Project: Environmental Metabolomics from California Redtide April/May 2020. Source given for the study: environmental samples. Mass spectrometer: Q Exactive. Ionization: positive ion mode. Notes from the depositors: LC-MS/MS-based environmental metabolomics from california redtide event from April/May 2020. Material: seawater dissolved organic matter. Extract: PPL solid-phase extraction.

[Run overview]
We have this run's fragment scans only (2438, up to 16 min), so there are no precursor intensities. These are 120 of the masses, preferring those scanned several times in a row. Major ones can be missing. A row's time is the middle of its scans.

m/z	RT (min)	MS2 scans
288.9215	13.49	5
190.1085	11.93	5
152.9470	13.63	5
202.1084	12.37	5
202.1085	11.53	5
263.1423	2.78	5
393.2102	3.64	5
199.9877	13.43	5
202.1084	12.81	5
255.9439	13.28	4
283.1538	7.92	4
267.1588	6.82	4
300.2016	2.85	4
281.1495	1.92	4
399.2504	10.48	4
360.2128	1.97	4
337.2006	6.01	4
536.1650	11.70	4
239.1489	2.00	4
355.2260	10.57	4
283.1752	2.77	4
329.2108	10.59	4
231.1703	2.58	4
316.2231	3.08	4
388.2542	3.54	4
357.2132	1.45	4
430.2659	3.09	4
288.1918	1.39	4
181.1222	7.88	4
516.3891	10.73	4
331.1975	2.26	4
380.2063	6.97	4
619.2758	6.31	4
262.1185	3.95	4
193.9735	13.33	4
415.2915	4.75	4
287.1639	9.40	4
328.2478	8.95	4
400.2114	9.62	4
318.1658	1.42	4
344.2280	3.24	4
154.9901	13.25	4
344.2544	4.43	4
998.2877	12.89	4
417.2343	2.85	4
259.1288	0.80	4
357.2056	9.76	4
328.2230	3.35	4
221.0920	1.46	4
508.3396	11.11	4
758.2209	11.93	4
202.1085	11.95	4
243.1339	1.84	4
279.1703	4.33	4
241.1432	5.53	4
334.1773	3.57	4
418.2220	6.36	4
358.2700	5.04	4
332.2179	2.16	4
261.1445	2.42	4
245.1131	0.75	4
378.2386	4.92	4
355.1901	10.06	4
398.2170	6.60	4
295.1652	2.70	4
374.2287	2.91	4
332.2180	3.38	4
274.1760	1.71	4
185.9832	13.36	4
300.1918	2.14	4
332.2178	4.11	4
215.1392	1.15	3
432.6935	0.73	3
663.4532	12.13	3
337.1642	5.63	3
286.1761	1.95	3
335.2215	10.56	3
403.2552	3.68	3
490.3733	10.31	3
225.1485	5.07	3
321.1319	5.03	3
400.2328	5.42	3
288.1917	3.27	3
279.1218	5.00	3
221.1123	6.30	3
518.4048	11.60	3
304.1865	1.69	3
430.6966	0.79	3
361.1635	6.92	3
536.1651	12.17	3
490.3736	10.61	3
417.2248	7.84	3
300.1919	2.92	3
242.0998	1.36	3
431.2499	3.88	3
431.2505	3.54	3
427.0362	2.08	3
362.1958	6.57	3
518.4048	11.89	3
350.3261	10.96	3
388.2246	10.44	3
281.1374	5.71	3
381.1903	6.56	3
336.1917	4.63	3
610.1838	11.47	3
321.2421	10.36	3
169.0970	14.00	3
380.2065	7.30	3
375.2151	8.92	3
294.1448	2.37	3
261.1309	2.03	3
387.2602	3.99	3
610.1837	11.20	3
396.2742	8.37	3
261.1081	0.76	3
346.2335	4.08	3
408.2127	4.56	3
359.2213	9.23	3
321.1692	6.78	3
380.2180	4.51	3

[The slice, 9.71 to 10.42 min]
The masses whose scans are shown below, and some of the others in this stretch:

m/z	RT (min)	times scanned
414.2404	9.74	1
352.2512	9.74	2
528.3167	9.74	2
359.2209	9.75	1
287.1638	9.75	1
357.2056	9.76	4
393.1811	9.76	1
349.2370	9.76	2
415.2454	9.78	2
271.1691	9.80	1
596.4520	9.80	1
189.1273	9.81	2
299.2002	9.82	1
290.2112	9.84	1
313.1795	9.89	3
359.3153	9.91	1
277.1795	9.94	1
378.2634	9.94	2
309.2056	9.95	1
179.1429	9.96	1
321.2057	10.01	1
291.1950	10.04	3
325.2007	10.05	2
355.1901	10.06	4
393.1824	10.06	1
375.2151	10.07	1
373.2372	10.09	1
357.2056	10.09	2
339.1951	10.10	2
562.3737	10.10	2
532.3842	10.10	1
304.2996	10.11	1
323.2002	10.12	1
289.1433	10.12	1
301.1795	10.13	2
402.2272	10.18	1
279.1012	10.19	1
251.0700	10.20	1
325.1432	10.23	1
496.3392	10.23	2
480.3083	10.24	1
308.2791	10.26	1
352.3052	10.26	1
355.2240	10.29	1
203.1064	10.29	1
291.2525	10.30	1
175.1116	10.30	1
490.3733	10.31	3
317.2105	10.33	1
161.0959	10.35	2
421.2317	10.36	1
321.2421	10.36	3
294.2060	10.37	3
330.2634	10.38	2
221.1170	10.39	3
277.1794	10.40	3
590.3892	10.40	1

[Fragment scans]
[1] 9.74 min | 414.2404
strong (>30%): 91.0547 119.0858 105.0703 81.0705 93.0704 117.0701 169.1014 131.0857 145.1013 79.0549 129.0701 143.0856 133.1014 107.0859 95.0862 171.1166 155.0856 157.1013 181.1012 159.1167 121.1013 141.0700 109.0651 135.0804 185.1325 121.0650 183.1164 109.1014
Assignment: By mass alone: 171.1166 C13H15+, 169.1014 C13H13+, 159.1167 C12H15+, 157.1013 C12H13+, 155.0856 C12H11+, 145.1013 C11H13+, 143.0856 C11H11+, 141.0700 C11H9+, 135.0804 C9H11O+, 133.1014 C10H13+, 131.0857 C10H11+, 129.0701 C10H9+, 121.1013 C9H13+, 121.0650 C8H9O+, 119.0858 C9H11+, 117.0701 C9H9+, 109.1014 C8H13+, 109.0651 C7H9O+, 107.0859 C8H11+, 105.0703 C8H9+, 95.0862 C7H11+, 93.0704 C7H9+, 91.0547 C7H7+, 81.0705 C6H9+, 79.0549 C6H7+. Commonly read as 91.0547 (benzyl or tropylium), though other structures fit. Candidate ion formulas, none certain: C21H37NO5P+, score 0.22.

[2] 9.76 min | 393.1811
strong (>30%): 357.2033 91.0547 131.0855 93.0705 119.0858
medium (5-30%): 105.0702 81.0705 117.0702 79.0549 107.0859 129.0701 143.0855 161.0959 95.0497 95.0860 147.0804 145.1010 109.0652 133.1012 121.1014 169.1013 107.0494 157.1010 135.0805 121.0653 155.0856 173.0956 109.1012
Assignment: By mass alone: 169.1013 C13H13+, 157.1010 C12H13+, 155.0856 C12H11+, 145.1010 C11H13+, 143.0855 C11H11+, 135.0805 C9H11O+, 133.1012 C10H13+, 131.0855 C10H11+, 129.0701 C10H9+, 121.1014 C9H13+, 121.0653 C8H9O+, 119.0858 C9H11+, 117.0702 C9H9+, 109.1012 C8H13+, 109.0652 C7H9O+, 107.0859 C8H11+, 107.0494 C7H7O+, 105.0702 C8H9+, 95.0860 C7H11+, 95.0497 C6H7O+, 93.0705 C7H9+, 91.0547 C7H7+, 81.0705 C6H9+, 79.0549 C6H7+. Commonly read as 91.0547 (benzyl or tropylium), though other structures fit.

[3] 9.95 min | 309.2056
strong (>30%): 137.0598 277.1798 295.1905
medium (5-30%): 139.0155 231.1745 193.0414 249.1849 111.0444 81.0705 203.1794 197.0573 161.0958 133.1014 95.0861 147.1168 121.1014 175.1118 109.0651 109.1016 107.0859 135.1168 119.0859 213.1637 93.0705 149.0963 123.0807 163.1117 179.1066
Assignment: Ion C18H29O4+, likely [M+H]+ of C18H28O4; structure open. Confidence 0.78.
Peaks:
- 81.0705 = C6H9+
- 93.0705 = C7H9+
- 95.0861 = C7H11+
- 107.0859 = C8H11+
- 109.0651 = C7H9O+
- 109.1016 = C8H13+
- 111.0444 = C6H7O2+ (C12H22O2 lost)
- 119.0859 = C9H11+ (C9H18O4 lost)
- 121.1014 = C9H13+ (C9H16O4 lost)
- 123.0807 = C8H11O+ (C10H18O3 lost)
- 133.1014 = C10H13+ (C8H16O4 lost)
- 135.1168 = C10H15+ (C8H14O4 lost)
- 137.0598 = C8H9O2+ (C10H20O2 lost)
- 147.1168 = C11H15+ (C7H14O4 lost)
- 149.0963 = C10H13O+ (C8H16O3 lost)
- 161.0958 = C11H13O+ (C7H16O3 lost)
- 163.1117 = C11H15O+ (C7H14O3 lost)
- 175.1118 = C12H15O+ (C6H14O3 lost)
- 179.1066 = C11H15O2+ (C7H14O2 lost)
- 203.1794 = C15H23+ (C3H6O4 lost)
- 213.1637 = C16H21+
- 231.1745 = C16H23O+ (C2H6O3 lost)
- 249.1849 = C16H25O2+ (C2H4O2 lost)
- 277.1798 = C17H25O3+ (CH4O lost)
- 295.1905 = C17H27O4+ (CH2 lost)

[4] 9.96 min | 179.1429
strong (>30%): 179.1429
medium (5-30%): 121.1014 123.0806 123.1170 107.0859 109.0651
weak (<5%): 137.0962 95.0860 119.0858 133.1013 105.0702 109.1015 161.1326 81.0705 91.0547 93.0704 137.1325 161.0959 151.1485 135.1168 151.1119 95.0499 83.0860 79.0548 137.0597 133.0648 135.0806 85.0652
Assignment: The ion is C12H19O+. Confidence 1.00.
Peaks:
- 79.0548 = C6H7+ (C6H12O lost)
- 81.0705 = C6H9+ (C6H10O lost)
- 83.0860 = C6H11+ (C6H8O lost)
- 91.0547 = C7H7+ (C5H12O lost)
- 93.0704 = C7H9+ (C5H10O lost)
- 95.0499 = C6H7O+ (C6H12 lost)
- 95.0860 = C7H11+ (C5H8O lost)
- 105.0702 = C8H9+ (C4H10O lost)
- 107.0859 = C8H11+ (C4H8O lost)
- 109.0651 = C7H9O+ (C5H10 lost)
- 109.1015 = C8H13+ (C4H6O lost)
- 119.0858 = C9H11+ (C3H8O lost)
- 121.1014 = C9H13+ (C3H6O lost)
- 123.0806 = C8H11O+ (C4H8 lost)
- 123.1170 = C9H15+ (C3H4O lost)
- 133.1013 = C10H13+ (C2H6O lost)
- 135.0806 = C9H11O+ (C3H8 lost)
- 135.1168 = C10H15+ (C2H4O lost)
- 137.0962 = C9H13O+ (C3H6 lost)
- 137.1325 = C10H17+ (C2H2O lost)
- 151.1119 = C10H15O+ (C2H4 lost)
- 151.1485 = C11H19+ (CO lost)
- 161.1326 = C12H17+ (H2O lost)
- 179.1429 = C12H19O+ (precursor)

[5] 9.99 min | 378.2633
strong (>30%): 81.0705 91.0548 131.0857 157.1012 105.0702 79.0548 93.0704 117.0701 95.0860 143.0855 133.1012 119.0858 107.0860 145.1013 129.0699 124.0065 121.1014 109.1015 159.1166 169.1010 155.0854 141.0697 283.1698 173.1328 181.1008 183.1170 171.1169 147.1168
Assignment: Ion C22H36NO4+, likely [M+NH4]+ of C22H32O4; structure open. Confidence 0.96.
Ranked candidates for C22H32O4 [M+NH4]+:
- 48% Iloprost, CC#CCC(C)C(O)C=CC1C(O)CC2CC(=CCCCC(=O)O)CC21
- 52% not listed
Peaks:
- 79.0548 = C6H7+
- 81.0705 = C6H9+
- 91.0548 = C7H7+
- 93.0704 = C7H9+
- 95.0860 = C7H11+
- 105.0702 = C8H9+
- 107.0860 = C8H11+
- 109.1015 = C8H13+
- 117.0701 = C9H9+
- 119.0858 = C9H11+
- 121.1014 = C9H13+
- 129.0699 = C10H9+
- 131.0857 = C10H11+
- 133.1012 = C10H13+
- 141.0697 = C11H9+
- 143.0855 = C11H11+
- 145.1013 = C11H13+
- 147.1168 = C11H15+
- 155.0854 = C12H11+
- 157.1012 = C12H13+
- 159.1166 = C12H15+
- 169.1010 = C13H13+
- 171.1169 = C13H15+
- 173.1328 = C13H17+
- 181.1008 = C14H13+
- 183.1170 = C14H15+
- 283.1698 = C19H23O2+

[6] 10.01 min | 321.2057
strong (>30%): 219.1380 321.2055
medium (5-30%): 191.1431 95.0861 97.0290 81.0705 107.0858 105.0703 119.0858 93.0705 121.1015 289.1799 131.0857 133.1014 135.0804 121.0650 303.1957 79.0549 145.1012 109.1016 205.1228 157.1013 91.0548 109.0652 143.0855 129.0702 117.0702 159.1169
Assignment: Level 3: related to the [M+H-H2O]+ ion of FA 18:4+1O, CCC=CCC1C(=O)C=CC1CCCCCCCC(=O)O, with +CH2O2 (+46.0055 Da). Ion formula C19H29O4+. Treat the relationship as a lead only.
Peaks:
- 79.0549 = C6H7+
- 81.0705 = C6H9+
- 91.0548 = C7H7+
- 93.0705 = C7H9+
- 95.0861 = C7H11+
- 105.0703 = C8H9+
- 107.0858 = C8H11+
- 109.0652 = C7H9O+
- 109.1016 = C8H13+
- 117.0702 = C9H9+
- 119.0858 = C9H11+
- 121.0650 = C8H9O+
- 121.1015 = C9H13+
- 129.0702 = C10H9+ (C9H20O4 lost)
- 131.0857 = C10H11+ (C9H18O4 lost)
- 133.1014 = C10H13+ (C9H16O4 lost)
- 135.0804 = C9H11O+ (C10H18O3 lost)
- 143.0855 = C11H11+ (C8H18O4 lost)
- 145.1012 = C11H13+ (C8H16O4 lost)
- 157.1013 = C12H13+ (C7H16O4 lost)
- 159.1169 = C12H15+ (C7H14O4 lost)
- 191.1431 = C13H19O+ (C6H10O3 lost)
- 205.1228 = C13H17O2+ (C6H12O2 lost)
- 219.1380 = C14H19O2+ (C5H10O2 lost)
- 303.1957 = C19H27O3+ (H2O lost)
- 321.2055 = C19H29O4+ (precursor)

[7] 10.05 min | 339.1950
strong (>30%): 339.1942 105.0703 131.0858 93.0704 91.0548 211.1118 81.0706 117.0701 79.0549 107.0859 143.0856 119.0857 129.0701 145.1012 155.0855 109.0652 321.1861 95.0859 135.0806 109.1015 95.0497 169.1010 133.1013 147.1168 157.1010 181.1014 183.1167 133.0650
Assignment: Level 3: related to the [M+H]+ ion of Etonogestrel, C#CC1(O)CCC2C3CC=C4CC(=O)CCC4C3C(=C)CC21CC, with +O -H2 (+13.9793 Da). Formula C22H26O3, [M+H]+. Treat the relationship as a lead only.
Peaks:
- 79.0549 = C6H7+
- 81.0706 = C6H9+
- 91.0548 = C7H7+
- 93.0704 = C7H9+
- 95.0497 = C6H7O+
- 95.0859 = C7H11+
- 105.0703 = C8H9+
- 107.0859 = C8H11+
- 109.0652 = C7H9O+
- 117.0701 = C9H9+
- 119.0857 = C9H11+
- 129.0701 = C10H9+
- 131.0858 = C10H11+
- 133.0650 = C9H9O+
- 133.1013 = C10H13+
- 135.0806 = C9H11O+
- 143.0856 = C11H11+ (C11H16O3 lost)
- 145.1012 = C11H13+ (C11H14O3 lost)
- 147.1168 = C11H15+ (C11H12O3 lost)
- 155.0855 = C12H11+ (C10H16O3 lost)
- 157.1010 = C12H13+ (C10H14O3 lost)
- 169.1010 = C13H13+ (C9H14O3 lost)
- 183.1167 = C14H15+ (C8H12O3 lost)
- 211.1118 = C15H15O+ (C7H12O2 lost)
- 321.1861 = C22H25O2+ (H2O lost)
- 339.1942 = C22H27O3+ (precursor)

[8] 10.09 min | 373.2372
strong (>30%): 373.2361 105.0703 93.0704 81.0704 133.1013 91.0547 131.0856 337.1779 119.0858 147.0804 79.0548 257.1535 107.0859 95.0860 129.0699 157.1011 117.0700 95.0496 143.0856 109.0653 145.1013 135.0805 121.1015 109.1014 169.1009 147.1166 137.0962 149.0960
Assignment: Ion C23H33O4+, likely [M+H]+ of C23H32O4; structure open. Confidence 0.80.
Ranked candidates for C23H32O4 [M+H]+:
- 16% Prorenoate, CC12CCC(=O)C=C1C1CC1C1C2CCC2(C)C1CCC2(O)CCC(=O)O
- 6% CCC=CCC(O)C=CC=CCC=CC=CC(C=O)CC=CCCOC=O
- 78% not listed
Peaks:
- 79.0548 = C6H7+
- 81.0704 = C6H9+
- 91.0547 = C7H7+
- 93.0704 = C7H9+
- 95.0496 = C6H7O+
- 95.0860 = C7H11+
- 105.0703 = C8H9+
- 107.0859 = C8H11+
- 109.0653 = C7H9O+
- 109.1014 = C8H13+
- 117.0700 = C9H9+
- 119.0858 = C9H11+
- 121.1015 = C9H13+
- 129.0699 = C10H9+
- 131.0856 = C10H11+
- 133.1013 = C10H13+
- 135.0805 = C9H11O+
- 137.0962 = C9H13O+
- 143.0856 = C11H11+
- 145.1013 = C11H13+
- 147.0804 = C10H11O+
- 147.1166 = C11H15+
- 149.0960 = C10H13O+
- 157.1011 = C12H13+
- 169.1009 = C13H13+
- 257.1535 = C17H21O2+ (C6H12O2 lost)
- 373.2361 = C23H33O4+ (precursor)

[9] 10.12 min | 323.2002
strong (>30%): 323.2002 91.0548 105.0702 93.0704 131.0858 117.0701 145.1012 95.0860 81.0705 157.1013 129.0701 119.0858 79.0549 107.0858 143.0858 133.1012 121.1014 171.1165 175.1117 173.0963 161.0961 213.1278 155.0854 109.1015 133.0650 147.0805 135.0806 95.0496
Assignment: The ion is C22H27O2+. Confidence 1.00.
Peaks:
- 79.0549 = C6H7+
- 81.0705 = C6H9+
- 91.0548 = C7H7+
- 93.0704 = C7H9+
- 95.0496 = C6H7O+
- 95.0860 = C7H11+
- 105.0702 = C8H9+
- 107.0858 = C8H11+
- 109.1015 = C8H13+
- 117.0701 = C9H9+
- 119.0858 = C9H11+
- 121.1014 = C9H13+
- 129.0701 = C10H9+ (C12H18O2 lost)
- 131.0858 = C10H11+ (C12H16O2 lost)
- 133.0650 = C9H9O+ (C13H18O lost)
- 133.1012 = C10H13+ (C12H14O2 lost)
- 135.0806 = C9H11O+ (C13H16O lost)
- 143.0858 = C11H11+ (C11H16O2 lost)
- 145.1012 = C11H13+ (C11H14O2 lost)
- 147.0805 = C10H11O+ (C12H16O lost)
- 155.0854 = C12H11+ (C10H16O2 lost)
- 157.1013 = C12H13+ (C10H14O2 lost)
- 161.0961 = C11H13O+ (C11H14O lost)
- 171.1165 = C13H15+ (C9H12O2 lost)
- 173.0963 = C12H13O+ (C10H14O lost)
- 175.1117 = C12H15O+ (C10H12O lost)
- 213.1278 = C15H17O+ (C7H10O lost)
- 323.2002 = C22H27O2+ (precursor)

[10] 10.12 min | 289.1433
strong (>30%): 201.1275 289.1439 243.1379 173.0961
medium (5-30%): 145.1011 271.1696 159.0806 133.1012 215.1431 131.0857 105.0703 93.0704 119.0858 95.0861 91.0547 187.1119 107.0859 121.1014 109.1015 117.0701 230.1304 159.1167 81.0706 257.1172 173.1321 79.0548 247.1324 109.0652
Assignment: The ion is C17H21O4+. Confidence 0.99.
Peaks:
- 79.0548 = C6H7+
- 81.0706 = C6H9+
- 91.0547 = C7H7+ (C10H14O4 lost)
- 93.0704 = C7H9+ (C10H12O4 lost)
- 95.0861 = C7H11+ (C10H10O4 lost)
- 105.0703 = C8H9+ (C9H12O4 lost)
- 107.0859 = C8H11+ (C9H10O4 lost)
- 109.0652 = C7H9O+ (C10H12O3 lost)
- 109.1015 = C8H13+ (C9H8O4 lost)
- 117.0701 = C9H9+ (C8H12O4 lost)
- 119.0858 = C9H11+ (C8H10O4 lost)
- 121.1014 = C9H13+ (C8H8O4 lost)
- 131.0857 = C10H11+ (C7H10O4 lost)
- 133.1012 = C10H13+ (C7H8O4 lost)
- 145.1011 = C11H13+ (C6H8O4 lost)
- 159.0806 = C11H11O+ (C6H10O3 lost)
- 159.1167 = C12H15+ (C5H6O4 lost)
- 173.0961 = C12H13O+ (C5H8O3 lost)
- 173.1321 = C13H17+ (C4H4O4 lost)
- 187.1119 = C13H15O+ (C4H6O3 lost)
- 201.1275 = C14H17O+ (C3H4O3 lost)
- 215.1431 = C15H19O+ (C2H2O3 lost)
- 230.1304 = C15H18O2+•
- 243.1379 = C16H19O2+ (CH2O2 lost)
- 247.1324 = C15H19O3+ (C2H2O lost)
- 257.1172 = C16H17O3+ (CH4O lost)
- 289.1439 = C17H21O4+ (precursor)

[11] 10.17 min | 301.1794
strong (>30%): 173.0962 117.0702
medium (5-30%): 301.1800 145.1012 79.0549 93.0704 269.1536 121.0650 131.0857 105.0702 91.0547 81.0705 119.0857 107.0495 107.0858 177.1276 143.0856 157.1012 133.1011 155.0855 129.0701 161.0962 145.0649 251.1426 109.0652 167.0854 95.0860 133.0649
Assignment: The ion is C19H25O3+. Confidence 1.00.
Peaks:
- 79.0549 = C6H7+
- 81.0705 = C6H9+
- 91.0547 = C7H7+
- 93.0704 = C7H9+
- 95.0860 = C7H11+
- 105.0702 = C8H9+ (C11H16O3 lost)
- 107.0495 = C7H7O+ (C12H18O2 lost)
- 107.0858 = C8H11+ (C11H14O3 lost)
- 109.0652 = C7H9O+ (C12H16O2 lost)
- 117.0702 = C9H9+ (C10H16O3 lost)
- 119.0857 = C9H11+ (C10H14O3 lost)
- 121.0650 = C8H9O+ (C11H16O2 lost)
- 129.0701 = C10H9+ (C9H16O3 lost)
- 131.0857 = C10H11+ (C9H14O3 lost)
- 133.0649 = C9H9O+ (C10H16O2 lost)
- 133.1011 = C10H13+ (C9H12O3 lost)
- 143.0856 = C11H11+ (C8H14O3 lost)
- 145.0649 = C10H9O+ (C9H16O2 lost)
- 145.1012 = C11H13+ (C8H12O3 lost)
- 155.0855 = C12H11+ (C7H14O3 lost)
- 157.1012 = C12H13+ (C7H12O3 lost)
- 161.0962 = C11H13O+ (C8H12O2 lost)
- 167.0854 = C13H11+ (C6H14O3 lost)
- 173.0962 = C12H13O+ (C7H12O2 lost)
- 177.1276 = C12H17O+ (C7H8O2 lost)
- 251.1426 = C18H19O+
- 269.1536 = C18H21O2+ (CH4O lost)
- 301.1800 = C19H25O3+ (precursor)

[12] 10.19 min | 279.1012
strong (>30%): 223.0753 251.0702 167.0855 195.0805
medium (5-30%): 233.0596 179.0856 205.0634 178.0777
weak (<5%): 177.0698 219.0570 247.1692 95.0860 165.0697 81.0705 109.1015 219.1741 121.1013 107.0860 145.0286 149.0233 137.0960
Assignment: The ion is C18H15O3+. Confidence 1.00.
Peaks:
- 167.0855 = C13H11+ (C5H4O3 lost)
- 177.0698 = C14H9+ (C4H6O3 lost)
- 179.0856 = C14H11+ (C4H4O3 lost)
- 195.0805 = C14H11O+ (C4H4O2 lost)
- 223.0753 = C15H11O2+ (C3H4O lost)
- 233.0596 = C16H9O2+ (C2H6O lost)
- 251.0702 = C16H11O3+ (C2H4 lost)

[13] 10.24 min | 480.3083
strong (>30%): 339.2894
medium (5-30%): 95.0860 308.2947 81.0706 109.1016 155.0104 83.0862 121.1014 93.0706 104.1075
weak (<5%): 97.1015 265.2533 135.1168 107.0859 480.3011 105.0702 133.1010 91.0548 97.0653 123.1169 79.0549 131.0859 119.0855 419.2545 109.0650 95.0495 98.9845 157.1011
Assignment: lysophosphatidylethanolamine; LPE 18:1; C23H46NO7P; [M+H]+.
Peaks:
- 81.0706 = C6H9+
- 83.0862 = C6H11+
- 93.0706 = C7H9+
- 95.0860 = C7H11+
- 97.1015 = C7H13+
- 107.0859 = C8H11+
- 109.1016 = C8H13+
- 121.1014 = C9H13+
- 135.1168 = C10H15+
- 155.0104 = C3H8O5P+
- 265.2533 = C18H33O+
- 308.2947 = C20H38NO+ (C3H9O6P lost)
- 339.2894 = C21H39O3+ (C2H8NO4P lost)

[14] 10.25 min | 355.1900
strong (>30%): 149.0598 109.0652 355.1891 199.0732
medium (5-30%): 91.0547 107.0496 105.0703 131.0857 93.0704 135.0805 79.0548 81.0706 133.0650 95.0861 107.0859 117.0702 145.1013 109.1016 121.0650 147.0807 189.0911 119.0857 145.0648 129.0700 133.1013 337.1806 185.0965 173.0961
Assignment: Ion formula probably C22H27O4+. Confidence 0.59.
Peaks:
- 79.0548 = C6H7+
- 81.0706 = C6H9+
- 91.0547 = C7H7+
- 93.0704 = C7H9+
- 95.0861 = C7H11+
- 105.0703 = C8H9+
- 107.0496 = C7H7O+
- 107.0859 = C8H11+
- 109.0652 = C7H9O+
- 109.1016 = C8H13+
- 117.0702 = C9H9+
- 119.0857 = C9H11+
- 121.0650 = C8H9O+
- 129.0700 = C10H9+
- 131.0857 = C10H11+
- 133.0650 = C9H9O+
- 133.1013 = C10H13+
- 135.0805 = C9H11O+
- 145.0648 = C10H9O+
- 145.1013 = C11H13+
- 147.0807 = C10H11O+
- 149.0598 = C9H9O2+
- 173.0961 = C12H13O+ (C10H14O3 lost)
- 185.0965 = C13H13O+ (C9H14O3 lost)
- 189.0911 = C12H13O2+ (C10H14O2 lost)
- 337.1806 = C22H25O3+ (H2O lost)
- 355.1891 = C22H27O4+ (precursor)

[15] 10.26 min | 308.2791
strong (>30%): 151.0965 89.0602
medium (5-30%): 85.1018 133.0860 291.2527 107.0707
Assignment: [M+NH4]+ of C16H34O4; a weak lead is 2-[2-(2-decoxyethoxy)ethoxy]ethanol, CCCCCCCCCCOCCOCCOCCO or something close to it. Confidence 0.56.
Peaks:
- 85.1018 = C6H13+
- 107.0707 = C4H11O3+
- 151.0965 = C6H15O4+ (C10H23N lost)
- 291.2527 = C16H35O4+ (NH3 lost)

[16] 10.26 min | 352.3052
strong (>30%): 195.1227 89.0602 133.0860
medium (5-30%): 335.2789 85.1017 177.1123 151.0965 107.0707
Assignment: Ion C18H42NO5+, likely [M+NH4]+ of C18H38O5; structure open. Confidence 0.98. Likely class: Organooxygen compounds.
Ranked candidates for C18H38O5 [M+NH4]+:
- 37% 2-[2-[2-(2-decoxyethoxy)ethoxy]ethoxy]ethanol, CCCCCCCCCCOCCOCCOCCOCCO
- 5% 2-[2-[2-[2-(8-methylnonoxy)ethoxy]ethoxy]ethoxy]ethanol, CC(C)CCCCCCCOCCOCCOCCOCCO
- 58% not listed
Peaks:
- 85.1017 = C6H13+
- 107.0707 = C4H11O3+
- 151.0965 = C6H15O4+
- 195.1227 = C8H19O5+ (C10H23N lost)
- 335.2789 = C18H39O5+ (NH3 lost)

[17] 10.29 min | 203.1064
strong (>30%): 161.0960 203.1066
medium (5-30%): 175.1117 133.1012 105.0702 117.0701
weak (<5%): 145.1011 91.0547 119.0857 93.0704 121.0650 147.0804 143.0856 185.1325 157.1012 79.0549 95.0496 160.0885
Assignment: The ion is C13H15O2+. Confidence 1.00.
Peaks:
- 105.0702 = C8H9+ (C5H6O2 lost)
- 117.0701 = C9H9+ (C4H6O2 lost)
- 133.1012 = C10H13+ (C3H2O2 lost)
- 161.0960 = C11H13O+ (C2H2O lost)
- 175.1117 = C12H15O+ (CO lost)
- 203.1066 = C13H15O2+ (precursor)

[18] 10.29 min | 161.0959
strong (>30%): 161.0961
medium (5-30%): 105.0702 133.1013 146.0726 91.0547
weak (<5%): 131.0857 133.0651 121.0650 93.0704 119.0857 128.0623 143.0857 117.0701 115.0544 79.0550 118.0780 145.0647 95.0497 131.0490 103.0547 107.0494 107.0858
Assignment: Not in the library, but it fragments like 4-Phenyl-3-buten-2-one (CC(=O)C=Cc1ccccc1) offset by +14.0157 = +CH2. Formula C11H12O, [M+H]+. Likely change: one more CH2 (methylated form or homolog). Treat the relationship as a lead only.
Peaks:
- 79.0550 = C6H7+ (C5H6O lost)
- 91.0547 = C7H7+ (C4H6O lost)
- 93.0704 = C7H9+ (C4H4O lost)
- 95.0497 = C6H7O+ (C5H6 lost)
- 103.0547 = C8H7+ (C3H6O lost)
- 105.0702 = C8H9+ (C3H4O lost)
- 107.0494 = C7H7O+ (C4H6 lost)
- 107.0858 = C8H11+ (C3H2O lost)
- 115.0544 = C9H7+ (C2H6O lost)
- 117.0701 = C9H9+ (C2H4O lost)
- 119.0857 = C9H11+ (C2H2O lost)
- 121.0650 = C8H9O+ (C3H4 lost)
- 131.0490 = C9H7O+ (C2H6 lost)
- 131.0857 = C10H11+ (CH2O lost)
- 133.1013 = C10H13+ (CO lost)
- 143.0857 = C11H11+ (H2O lost)
- 145.0647 = C10H9O+ (CH4 lost)
- 146.0726 = C10H10O+•
- 161.0961 = C11H13O+ (precursor)

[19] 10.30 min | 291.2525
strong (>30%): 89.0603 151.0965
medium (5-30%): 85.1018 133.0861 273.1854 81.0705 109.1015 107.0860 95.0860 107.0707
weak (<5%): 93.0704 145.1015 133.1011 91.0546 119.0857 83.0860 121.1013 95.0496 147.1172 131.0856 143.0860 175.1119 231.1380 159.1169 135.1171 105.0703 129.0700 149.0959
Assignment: Comes out with scan 15, and the two masses fit one molecule, C16H34O4, as [M+NH4]+ there and [M+H]+ here. So this ion is probably C16H35O4+.
Peaks:
- 81.0705 = C6H9+
- 83.0860 = C6H11+
- 85.1018 = C6H13+
- 91.0546 = C7H7+
- 93.0704 = C7H9+
- 95.0860 = C7H11+
- 107.0707 = C4H11O3+ (C12H24O lost)
- 107.0860 = C8H11+
- 109.1015 = C8H13+
- 119.0857 = C9H11+
- 133.1011 = C10H13+
- 151.0965 = C6H15O4+ (C10H20 lost)

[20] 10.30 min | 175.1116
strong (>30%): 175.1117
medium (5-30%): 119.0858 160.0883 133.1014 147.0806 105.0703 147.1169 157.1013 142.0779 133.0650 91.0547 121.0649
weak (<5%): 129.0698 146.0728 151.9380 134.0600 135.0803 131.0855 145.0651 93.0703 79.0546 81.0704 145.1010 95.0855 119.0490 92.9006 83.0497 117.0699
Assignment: The ion is C12H15O+. Confidence 1.00.
Peaks:
- 79.0546 = C6H7+ (C6H8O lost)
- 81.0704 = C6H9+ (C6H6O lost)
- 83.0497 = C5H7O+ (C7H8 lost)
- 91.0547 = C7H7+ (C5H8O lost)
- 93.0703 = C7H9+ (C5H6O lost)
- 95.0855 = C7H11+ (C5H4O lost)
- 105.0703 = C8H9+ (C4H6O lost)
- 117.0699 = C9H9+ (C3H6O lost)
- 119.0490 = C8H7O+ (C4H8 lost)
- 119.0858 = C9H11+ (C3H4O lost)
- 121.0649 = C8H9O+ (C4H6 lost)
- 129.0698 = C10H9+ (C2H6O lost)
- 131.0855 = C10H11+ (C2H4O lost)
- 133.0650 = C9H9O+ (C3H6 lost)
- 133.1014 = C10H13+ (C2H2O lost)
- 135.0803 = C9H11O+ (C3H4 lost)
- 142.0779 = C11H10+•
- 145.0651 = C10H9O+ (C2H6 lost)
- 145.1010 = C11H13+ (CH2O lost)
- 146.0728 = C10H10O+•
- 147.0806 = C10H11O+ (C2H4 lost)
- 147.1169 = C11H15+ (CO lost)
- 157.1013 = C12H13+ (H2O lost)
- 160.0883 = C11H12O+•
- 175.1117 = C12H15O+ (precursor)

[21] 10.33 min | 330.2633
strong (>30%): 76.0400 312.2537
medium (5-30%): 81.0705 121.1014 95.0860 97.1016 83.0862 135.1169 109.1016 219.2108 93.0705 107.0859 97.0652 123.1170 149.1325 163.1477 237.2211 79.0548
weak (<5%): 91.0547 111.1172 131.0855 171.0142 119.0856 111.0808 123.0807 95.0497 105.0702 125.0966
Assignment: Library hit: 3-hydroxyhexadecanoyl glycine; C18H35NO4; [M+H]+; CCCCCCCCCCCCCC(O)CC(=O)NCC(=O)O. Chain, branch and double-bond positions are not determined.
Peaks:
- 76.0400 = C2H6NO2+
- 79.0548 = C6H7+
- 81.0705 = C6H9+
- 83.0862 = C6H11+
- 93.0705 = C7H9+
- 95.0860 = C7H11+
- 97.0652 = C6H9O+
- 97.1016 = C7H13+
- 107.0859 = C8H11+
- 109.1016 = C8H13+
- 111.0808 = C7H11O+
- 111.1172 = C8H15+
- 121.1014 = C9H13+
- 123.1170 = C9H15+
- 135.1169 = C10H15+
- 149.1325 = C11H17+
- 163.1477 = C12H19+
- 219.2108 = C16H27+
- 237.2211 = C16H29O+ (C2H7NO3 lost)
- 312.2537 = C18H34NO3+ (H2O lost)

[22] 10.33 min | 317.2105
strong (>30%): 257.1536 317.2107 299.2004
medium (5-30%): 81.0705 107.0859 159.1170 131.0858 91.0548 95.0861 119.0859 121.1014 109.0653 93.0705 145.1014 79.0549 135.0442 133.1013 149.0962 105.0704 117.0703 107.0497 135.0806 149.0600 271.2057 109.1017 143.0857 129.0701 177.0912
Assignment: The ion is C20H29O3+. Confidence 1.00.
Peaks:
- 79.0549 = C6H7+
- 81.0705 = C6H9+
- 91.0548 = C7H7+
- 93.0705 = C7H9+
- 95.0861 = C7H11+
- 105.0704 = C8H9+
- 107.0497 = C7H7O+
- 107.0859 = C8H11+
- 109.0653 = C7H9O+
- 109.1017 = C8H13+
- 117.0703 = C9H9+
- 119.0859 = C9H11+ (C11H18O3 lost)
- 121.1014 = C9H13+ (C11H16O3 lost)
- 129.0701 = C10H9+ (C10H20O3 lost)
- 131.0858 = C10H11+ (C10H18O3 lost)
- 133.1013 = C10H13+ (C10H16O3 lost)
- 135.0442 = C8H7O2+ (C12H22O lost)
- 135.0806 = C9H11O+ (C11H18O2 lost)
- 143.0857 = C11H11+ (C9H18O3 lost)
- 145.1014 = C11H13+ (C9H16O3 lost)
- 149.0600 = C9H9O2+ (C11H20O lost)
- 149.0962 = C10H13O+ (C10H16O2 lost)
- 159.1170 = C12H15+ (C8H14O3 lost)
- 177.0912 = C11H13O2+ (C9H16O lost)
- 257.1536 = C17H21O2+ (C3H8O lost)
- 271.2057 = C19H27O+ (CH2O2 lost)
- 299.2004 = C20H27O2+ (H2O lost)
- 317.2107 = C20H29O3+ (precursor)

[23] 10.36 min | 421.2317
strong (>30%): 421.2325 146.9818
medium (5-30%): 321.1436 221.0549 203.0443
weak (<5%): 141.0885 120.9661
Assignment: Ion C18H39NaO7P+, likely [M+Na]+ of C18H39O7P; structure open. Confidence 1.00. Likely class: Organic phosphoric acids and derivatives.
Ranked candidates for C18H39O7P [M+Na]+:
- 17% Tri(butoxyethyl)phosphate, CCCCOCCOP(=O)(OCCOCCCC)OCCOCCCC
- 83% not listed
Peaks:
- 141.0885 = C6H14NaO2+
- 146.9818 = C2H5NaO4P+
- 203.0443 = C6H13NaO4P+
- 221.0549 = C6H15NaO5P+
- 321.1436 = C12H27NaO6P+ (C6H12O lost)
- 421.2325 = C18H39NaO7P+ (precursor)

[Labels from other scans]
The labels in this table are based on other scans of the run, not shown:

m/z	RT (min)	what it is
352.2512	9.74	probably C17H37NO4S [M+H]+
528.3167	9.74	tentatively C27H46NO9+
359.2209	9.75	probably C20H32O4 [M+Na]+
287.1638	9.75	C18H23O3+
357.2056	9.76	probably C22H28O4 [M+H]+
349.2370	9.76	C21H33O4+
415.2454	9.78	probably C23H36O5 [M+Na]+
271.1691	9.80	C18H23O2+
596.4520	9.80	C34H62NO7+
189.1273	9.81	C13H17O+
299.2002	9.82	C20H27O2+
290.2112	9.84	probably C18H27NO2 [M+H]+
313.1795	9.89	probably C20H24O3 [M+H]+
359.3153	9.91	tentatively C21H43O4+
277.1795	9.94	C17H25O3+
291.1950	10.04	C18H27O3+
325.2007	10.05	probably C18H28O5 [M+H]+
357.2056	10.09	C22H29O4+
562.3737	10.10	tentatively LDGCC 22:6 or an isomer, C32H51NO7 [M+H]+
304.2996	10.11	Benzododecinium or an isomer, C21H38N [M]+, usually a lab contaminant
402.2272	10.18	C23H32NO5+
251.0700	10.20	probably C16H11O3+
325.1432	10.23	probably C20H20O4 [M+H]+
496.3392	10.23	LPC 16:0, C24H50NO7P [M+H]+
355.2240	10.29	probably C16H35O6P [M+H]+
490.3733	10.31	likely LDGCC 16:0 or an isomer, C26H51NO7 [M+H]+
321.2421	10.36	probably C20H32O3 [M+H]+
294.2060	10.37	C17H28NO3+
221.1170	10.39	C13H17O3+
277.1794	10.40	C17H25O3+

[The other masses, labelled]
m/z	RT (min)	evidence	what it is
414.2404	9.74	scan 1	unlabelled
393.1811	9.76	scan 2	unlabelled
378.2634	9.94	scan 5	probably C22H32O4 [M+NH4]+
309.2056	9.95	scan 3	probably C18H28O4 [M+H]+
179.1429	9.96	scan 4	C12H19O+
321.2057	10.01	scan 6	C19H29O4+
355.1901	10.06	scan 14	tentatively C22H27O4+
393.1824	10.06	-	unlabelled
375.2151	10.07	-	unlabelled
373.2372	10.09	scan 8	probably C23H32O4 [M+H]+
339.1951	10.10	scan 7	probably C22H26O3 [M+H]+
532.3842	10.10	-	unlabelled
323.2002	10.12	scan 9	C22H27O2+
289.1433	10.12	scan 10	C17H21O4+
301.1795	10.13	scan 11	C19H25O3+
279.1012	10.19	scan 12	C18H15O3+
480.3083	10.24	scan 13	LPE 18:1, C23H46NO7P [M+H]+
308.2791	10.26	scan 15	tentatively 2-[2-(2-decoxyethoxy)ethoxy]ethanol or an isomer, C16H34O4 [M+NH4]+, usually a lab contaminant
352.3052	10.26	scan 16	probably C18H38O5 [M+NH4]+
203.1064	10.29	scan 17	C13H15O2+
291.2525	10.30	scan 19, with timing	probably [M+H]+ of the molecule that gives 308.2791 (tentatively 2-[2-(2-decoxyethoxy)ethoxy]ethanol or an isomer), usually a lab contaminant
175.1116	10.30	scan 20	C12H15O+
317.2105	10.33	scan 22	C20H29O3+
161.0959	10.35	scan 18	probably C11H12O [M+H]+
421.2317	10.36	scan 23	probably C18H39O7P [M+Na]+
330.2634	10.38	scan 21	putatively 3-hydroxyhexadecanoyl glycine or an isomer, C18H35NO4 [M+H]+
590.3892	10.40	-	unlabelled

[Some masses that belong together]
- At 10.26 min, 2 masses probably come from one molecule, tentatively 2-[2-(2-decoxyethoxy)ethoxy]ethanol or an isomer (C16H34O4), usually a lab contaminant: 308.2791 [M+NH4]+ and 291.2525 [M+H]+.